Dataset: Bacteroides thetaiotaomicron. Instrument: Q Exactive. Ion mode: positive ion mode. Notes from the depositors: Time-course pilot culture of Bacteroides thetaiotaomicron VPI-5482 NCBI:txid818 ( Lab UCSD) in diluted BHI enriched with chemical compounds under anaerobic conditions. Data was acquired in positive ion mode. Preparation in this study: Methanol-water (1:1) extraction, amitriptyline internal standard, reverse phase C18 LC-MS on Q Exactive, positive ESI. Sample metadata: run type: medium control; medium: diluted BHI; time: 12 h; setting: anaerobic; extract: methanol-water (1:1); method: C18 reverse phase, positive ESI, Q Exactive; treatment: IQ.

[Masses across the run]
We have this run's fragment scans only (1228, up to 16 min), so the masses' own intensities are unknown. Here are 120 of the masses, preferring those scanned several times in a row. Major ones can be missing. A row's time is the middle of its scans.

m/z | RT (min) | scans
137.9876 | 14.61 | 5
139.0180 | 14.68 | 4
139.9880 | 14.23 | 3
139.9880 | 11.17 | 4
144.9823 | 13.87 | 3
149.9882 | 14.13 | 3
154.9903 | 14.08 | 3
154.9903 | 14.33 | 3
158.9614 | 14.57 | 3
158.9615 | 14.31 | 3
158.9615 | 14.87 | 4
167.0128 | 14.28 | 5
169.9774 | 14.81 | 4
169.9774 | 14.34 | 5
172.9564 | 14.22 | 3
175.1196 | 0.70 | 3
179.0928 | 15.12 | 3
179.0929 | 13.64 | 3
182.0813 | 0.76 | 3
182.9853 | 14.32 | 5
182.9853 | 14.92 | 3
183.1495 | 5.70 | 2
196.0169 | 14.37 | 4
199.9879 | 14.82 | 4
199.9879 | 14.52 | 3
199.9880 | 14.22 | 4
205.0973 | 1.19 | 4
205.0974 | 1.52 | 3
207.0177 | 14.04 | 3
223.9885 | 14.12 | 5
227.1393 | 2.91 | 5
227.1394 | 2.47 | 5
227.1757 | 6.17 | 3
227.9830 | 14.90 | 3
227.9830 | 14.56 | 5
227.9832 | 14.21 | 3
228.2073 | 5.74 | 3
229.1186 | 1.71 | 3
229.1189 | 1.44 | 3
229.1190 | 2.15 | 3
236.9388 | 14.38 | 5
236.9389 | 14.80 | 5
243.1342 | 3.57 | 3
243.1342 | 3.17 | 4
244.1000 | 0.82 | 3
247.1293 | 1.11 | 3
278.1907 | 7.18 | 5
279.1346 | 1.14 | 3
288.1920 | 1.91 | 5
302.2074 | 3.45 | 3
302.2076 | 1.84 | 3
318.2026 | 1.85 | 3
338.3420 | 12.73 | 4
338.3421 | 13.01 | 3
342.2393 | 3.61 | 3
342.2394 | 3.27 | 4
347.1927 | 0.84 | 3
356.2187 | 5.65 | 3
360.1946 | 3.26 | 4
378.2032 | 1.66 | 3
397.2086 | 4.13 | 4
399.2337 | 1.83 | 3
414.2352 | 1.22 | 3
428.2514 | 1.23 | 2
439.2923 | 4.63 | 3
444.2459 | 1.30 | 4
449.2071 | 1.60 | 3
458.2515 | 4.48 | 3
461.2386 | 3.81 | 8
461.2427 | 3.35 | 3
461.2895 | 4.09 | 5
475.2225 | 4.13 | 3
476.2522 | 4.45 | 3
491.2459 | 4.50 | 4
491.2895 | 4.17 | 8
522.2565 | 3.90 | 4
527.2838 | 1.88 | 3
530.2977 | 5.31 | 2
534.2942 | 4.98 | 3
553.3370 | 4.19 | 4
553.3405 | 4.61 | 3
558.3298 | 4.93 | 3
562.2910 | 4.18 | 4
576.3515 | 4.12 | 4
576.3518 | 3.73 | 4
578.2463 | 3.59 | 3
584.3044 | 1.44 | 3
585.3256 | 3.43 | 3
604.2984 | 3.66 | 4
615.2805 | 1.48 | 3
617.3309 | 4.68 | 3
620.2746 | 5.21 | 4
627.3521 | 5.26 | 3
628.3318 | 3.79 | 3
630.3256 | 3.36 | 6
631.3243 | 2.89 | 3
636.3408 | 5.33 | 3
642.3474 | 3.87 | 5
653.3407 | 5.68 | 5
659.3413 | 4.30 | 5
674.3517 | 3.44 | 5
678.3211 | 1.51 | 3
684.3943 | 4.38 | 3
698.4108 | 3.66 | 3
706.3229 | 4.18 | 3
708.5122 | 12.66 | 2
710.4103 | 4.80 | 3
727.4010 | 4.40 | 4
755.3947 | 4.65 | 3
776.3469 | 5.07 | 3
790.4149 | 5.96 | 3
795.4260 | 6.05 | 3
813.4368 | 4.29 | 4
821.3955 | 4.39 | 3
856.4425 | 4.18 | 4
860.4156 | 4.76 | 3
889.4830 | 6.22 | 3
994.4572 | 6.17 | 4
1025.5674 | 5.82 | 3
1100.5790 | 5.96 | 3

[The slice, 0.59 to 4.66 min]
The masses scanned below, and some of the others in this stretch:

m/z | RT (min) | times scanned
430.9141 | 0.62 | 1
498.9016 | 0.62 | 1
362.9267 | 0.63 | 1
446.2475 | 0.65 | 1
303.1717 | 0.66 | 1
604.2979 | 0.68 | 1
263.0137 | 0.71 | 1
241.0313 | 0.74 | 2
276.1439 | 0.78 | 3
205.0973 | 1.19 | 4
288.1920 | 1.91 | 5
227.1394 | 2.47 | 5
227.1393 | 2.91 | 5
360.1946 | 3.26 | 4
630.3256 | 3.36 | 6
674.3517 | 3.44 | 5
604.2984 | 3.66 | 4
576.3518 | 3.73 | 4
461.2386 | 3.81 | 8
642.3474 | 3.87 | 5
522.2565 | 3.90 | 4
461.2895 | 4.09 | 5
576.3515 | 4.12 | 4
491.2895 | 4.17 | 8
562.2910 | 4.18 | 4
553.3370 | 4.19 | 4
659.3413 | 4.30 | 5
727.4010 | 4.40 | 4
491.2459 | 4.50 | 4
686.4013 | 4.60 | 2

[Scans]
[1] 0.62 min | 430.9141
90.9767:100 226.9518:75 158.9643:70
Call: Likely salt cluster ion. Estimated probability 0.84.

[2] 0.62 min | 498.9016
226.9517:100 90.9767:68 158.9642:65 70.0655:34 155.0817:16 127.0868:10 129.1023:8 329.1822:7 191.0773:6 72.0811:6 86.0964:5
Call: Likely salt cluster ion. Estimated probability 0.96.

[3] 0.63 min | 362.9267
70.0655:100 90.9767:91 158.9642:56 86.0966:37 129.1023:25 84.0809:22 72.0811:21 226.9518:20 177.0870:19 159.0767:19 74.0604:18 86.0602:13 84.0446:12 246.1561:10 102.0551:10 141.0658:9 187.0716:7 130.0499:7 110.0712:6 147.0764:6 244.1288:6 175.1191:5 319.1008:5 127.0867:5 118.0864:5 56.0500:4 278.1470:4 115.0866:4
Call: Likely salt cluster ion. This scan alone may not settle the call. Estimated probability 0.92.

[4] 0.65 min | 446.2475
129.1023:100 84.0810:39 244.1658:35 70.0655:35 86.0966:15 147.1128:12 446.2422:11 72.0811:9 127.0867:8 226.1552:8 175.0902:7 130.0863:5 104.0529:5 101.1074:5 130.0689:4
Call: Formula candidates: C24H36N3O3S+ 0.61. If right, neutral C24H35N3O3S, [M+H]+. Assuming C24H36N3O3S+: assigned product ions: 244.1658 C11H22N3O3+, 226.1552 C11H20N3O2+, 175.0902 C7H15N2OS+, 147.1128 C6H15N2O2+, 130.0863 C6H12NO2+, 130.0689 C6H12NS+, 129.1023 C6H13N2O+, 127.0867 C6H11N2O+, 104.0529 C4H10NS+, 101.1074 C5H13N2+, 86.0966 C5H12N+, 84.0810 C5H10N+, 72.0811 C4H10N+, 70.0655 C4H8N+. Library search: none.

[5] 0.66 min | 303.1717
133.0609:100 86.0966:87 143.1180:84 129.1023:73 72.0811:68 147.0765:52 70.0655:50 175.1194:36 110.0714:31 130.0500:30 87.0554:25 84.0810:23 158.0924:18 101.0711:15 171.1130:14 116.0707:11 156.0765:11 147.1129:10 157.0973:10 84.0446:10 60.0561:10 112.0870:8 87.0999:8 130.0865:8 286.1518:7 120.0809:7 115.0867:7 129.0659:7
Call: Fragments with one fitting formula: 171.1130 C8H15N2O2+, 157.0973 C7H13N2O2+, 147.0765 C5H11N2O3+, 143.1180 C7H15N2O+, 130.0865 C6H12NO2+, 130.0500 C5H8NO3+, 129.1023 C6H13N2O+, 129.0659 C5H9N2O2+, 120.0809 C8H10N+, 116.0707 C5H10NO2+, 115.0867 C5H11N2O+, 101.0711 C4H9N2O+, 87.0554 C3H7N2O+, 86.0966 C5H12N+, 84.0810 C5H10N+, 84.0446 C4H6NO+, 72.0811 C4H10N+, 70.0655 C4H8N+. Commonly read as 86.0966 (leucine or isoleucine immonium), 84.0810 (lysine or pipecolate immonium), 70.0655 (proline immonium), though other structures fit. No formula scored well. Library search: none.

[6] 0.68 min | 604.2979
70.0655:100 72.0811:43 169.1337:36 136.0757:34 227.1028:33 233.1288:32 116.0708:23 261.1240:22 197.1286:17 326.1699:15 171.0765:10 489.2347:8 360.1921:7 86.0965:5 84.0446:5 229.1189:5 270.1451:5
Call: [M+H]+ of C29H41N5O9; probably beta-casochemotide-1, CC(C)C(NC(=O)C1CCCN1C(=O)C(N)Cc1ccc(O)cc1)C(=O)NC(CCC(=O)O)C(=O)N1CCCC1C(=O)O or a near isomer. Estimated probability 0.76. Class: Polypeptides.
Peaks: 489.2347 = C24H33N4O7+; 360.1921 = C19H26N3O4+; 270.1451 = C12H20N3O4+; 261.1240 = C14H17N2O3+; 233.1288 = C13H17N2O2+; 229.1189 = C10H17N2O4+; 227.1028 = C10H15N2O4+; 197.1286 = C10H17N2O2+; 171.0765 = C7H11N2O3+; 169.1337 = C9H17N2O+; 136.0757 = C8H10NO+; 116.0708 = C5H10NO2+; 86.0965 = C5H12N+; 84.0446 = C4H6NO+; 72.0811 = C4H10N+; 70.0655 = C4H8N+

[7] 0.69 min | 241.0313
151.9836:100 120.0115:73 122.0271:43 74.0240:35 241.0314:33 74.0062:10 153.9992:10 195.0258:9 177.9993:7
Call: Neutral formula C6H12N2O4S2 ([M+H]+); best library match Cystine, SMILES NC(CSSCC(N)C(=O)O)C(=O)O.
Peaks: 241.0314 = C6H13N2O4S2+ (precursor); 195.0258 = C5H11N2O2S2+ (loss of CH2O2); 177.9993 = C5H8NO2S2+ (loss of CH5NO2); 153.9992 = C3H8NO2S2+ (loss of C3H5NO2); 151.9836 = C3H6NO2S2+ (loss of C3H7NO2); 122.0271 = C3H8NO2S+; 120.0115 = C3H6NO2S+; 74.0240 = C2H4NO2+; 74.0062 = C2H4NS+

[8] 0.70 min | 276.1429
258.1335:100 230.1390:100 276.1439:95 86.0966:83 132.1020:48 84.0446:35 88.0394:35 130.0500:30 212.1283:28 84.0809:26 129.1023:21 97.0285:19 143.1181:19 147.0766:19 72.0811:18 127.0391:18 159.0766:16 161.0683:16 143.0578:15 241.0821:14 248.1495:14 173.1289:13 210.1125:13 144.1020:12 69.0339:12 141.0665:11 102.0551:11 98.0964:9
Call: Best ion formula, uncertain: C12H22NO6+. Estimated probability 0.80.
Peaks: 276.1439 = C12H22NO6+ (precursor); 258.1335 = C12H20NO5+ (loss of H2O); 248.1495 = C11H22NO5+ (loss of CO); 230.1390 = C11H20NO4+ (loss of CH2O2); 212.1283 = C11H18NO3+ (loss of CH2O2 + H2O); 210.1125 = C11H16NO3+; 144.1020 = C7H14NO2+; 132.1020 = C6H14NO2+; 130.0500 = C5H8NO3+; 127.0391 = C6H7O3+; 102.0551 = C4H8NO2+; 98.0964 = C6H12N+; 97.0285 = C5H5O2+; 88.0394 = C3H6NO2+; 86.0966 = C5H12N+; 84.0809 = C5H10N+; 84.0446 = C4H6NO+; 72.0811 = C4H10N+; 69.0339 = C4H5O+

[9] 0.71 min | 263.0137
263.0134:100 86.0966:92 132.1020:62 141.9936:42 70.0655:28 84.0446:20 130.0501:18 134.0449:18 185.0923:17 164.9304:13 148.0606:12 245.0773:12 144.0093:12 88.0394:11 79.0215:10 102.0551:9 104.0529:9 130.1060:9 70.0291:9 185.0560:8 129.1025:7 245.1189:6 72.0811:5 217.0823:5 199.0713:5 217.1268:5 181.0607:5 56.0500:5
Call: Appears at about the same time as scan 7, and the two masses fit one molecule, C6H12N2O4S2, as [M+H]+ there and [M+Na]+ here. Tentatively Cystine, NC(CSSCC(N)C(=O)O)C(=O)O (C6H12N2O4S2, [M+Na]+). This scan alone may not settle the call. Estimated probability 0.66.
Chance of each structure for C6H12N2O4S2 [M+Na]+: Cystine, NC(CSSCC(N)C(=O)O)C(=O)O, p=0.66; not listed, p=0.34
Peaks: 263.0134 = C6H12N2NaO4S2+ (precursor); 164.9304 = C3HO4S2+; 148.0606 = C5H10NO4+; 144.0093 = C3H7NNaO2S+; 141.9936 = C3H5NNaO2S+; 134.0449 = C4H8NO4+; 130.0501 = C5H8NO3+; 104.0529 = C4H10NS+; 102.0551 = C4H8NO2+; 88.0394 = C3H6NO2+; 86.0966 = C5H12N+; 84.0446 = C4H6NO+; 79.0215 = C2H7OS+; 72.0811 = C4H10N+; 70.0655 = C4H8N+; 70.0291 = C3H4NO+; 56.0500 = C3H6N+

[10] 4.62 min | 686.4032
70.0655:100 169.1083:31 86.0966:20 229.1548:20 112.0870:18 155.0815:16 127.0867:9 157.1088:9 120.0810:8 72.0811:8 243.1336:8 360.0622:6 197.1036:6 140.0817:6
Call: [M+H]+ of C33H51N9O7; a weak lead is CCC(C)C(NC(=O)C1CCCN1C(=O)C(Cc1ccccc1)NC(=O)C1CCCN1C(=O)CNC(=O)C(N)CCCNC(=N)N)C(=O)O or something close to it. Estimated probability 0.53.
Peaks: 243.1336 = C11H19N2O4+; 229.1548 = C11H21N2O3+; 197.1036 = C8H13N4O2+; 169.1083 = C7H13N4O+; 157.1088 = C6H13N4O+; 155.0815 = C7H11N2O2+; 140.0817 = C6H10N3O+; 127.0867 = C6H11N2O+; 120.0810 = C8H10N+; 112.0870 = C5H10N3+; 86.0966 = C5H12N+; 72.0811 = C4H10N+; 70.0655 = C4H8N+

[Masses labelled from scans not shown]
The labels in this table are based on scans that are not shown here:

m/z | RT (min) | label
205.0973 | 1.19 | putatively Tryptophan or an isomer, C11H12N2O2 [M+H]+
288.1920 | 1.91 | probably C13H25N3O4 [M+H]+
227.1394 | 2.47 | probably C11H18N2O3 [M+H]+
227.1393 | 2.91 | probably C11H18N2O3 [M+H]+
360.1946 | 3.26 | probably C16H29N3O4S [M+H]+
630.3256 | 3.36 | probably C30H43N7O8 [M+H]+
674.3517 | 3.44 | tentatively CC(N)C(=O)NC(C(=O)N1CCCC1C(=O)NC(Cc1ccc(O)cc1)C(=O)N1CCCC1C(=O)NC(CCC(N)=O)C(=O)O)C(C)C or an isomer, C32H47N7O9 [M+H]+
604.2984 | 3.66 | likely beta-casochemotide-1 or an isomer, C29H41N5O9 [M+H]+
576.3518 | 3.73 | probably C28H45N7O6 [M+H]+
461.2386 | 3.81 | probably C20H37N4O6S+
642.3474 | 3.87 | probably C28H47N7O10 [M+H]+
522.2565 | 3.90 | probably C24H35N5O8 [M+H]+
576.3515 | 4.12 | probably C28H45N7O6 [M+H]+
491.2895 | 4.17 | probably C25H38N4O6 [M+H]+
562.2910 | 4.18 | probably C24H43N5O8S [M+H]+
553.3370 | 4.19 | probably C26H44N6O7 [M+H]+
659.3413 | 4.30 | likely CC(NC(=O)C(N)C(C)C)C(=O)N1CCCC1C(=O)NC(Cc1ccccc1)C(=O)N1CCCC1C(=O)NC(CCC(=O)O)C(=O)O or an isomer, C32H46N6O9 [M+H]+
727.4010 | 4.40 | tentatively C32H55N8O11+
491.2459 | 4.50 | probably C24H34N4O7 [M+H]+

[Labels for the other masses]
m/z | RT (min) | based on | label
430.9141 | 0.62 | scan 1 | probably a salt cluster ion
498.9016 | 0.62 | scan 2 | probably a salt cluster ion
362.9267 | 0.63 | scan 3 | probably a salt cluster ion
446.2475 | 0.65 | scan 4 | no label
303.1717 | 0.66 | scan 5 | no label
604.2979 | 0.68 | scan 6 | likely beta-casochemotide-1 or an isomer, C29H41N5O9 [M+H]+
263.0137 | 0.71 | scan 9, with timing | probably [M+Na]+ of the molecule that gives 241.0313 (putatively Cystine)
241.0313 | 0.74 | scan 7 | putatively Cystine, C6H12N2O4S2 [M+H]+
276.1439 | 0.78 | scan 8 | tentatively C12H22NO6+
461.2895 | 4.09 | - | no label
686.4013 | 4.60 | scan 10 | tentatively CCC(C)C(NC(=O)C1CCCN1C(=O)C(Cc1ccccc1)NC(=O)C1CCCN1C(=O)CNC(=O)C(N)CCCNC(=N)N)C(=O)O or an isomer, C33H51N9O7 [M+H]+

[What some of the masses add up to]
- At 0.74 min, 2 masses probably come from one molecule, putatively Cystine (C6H12N2O4S2): 241.0313 [M+H]+ and 263.0137 [M+Na]+.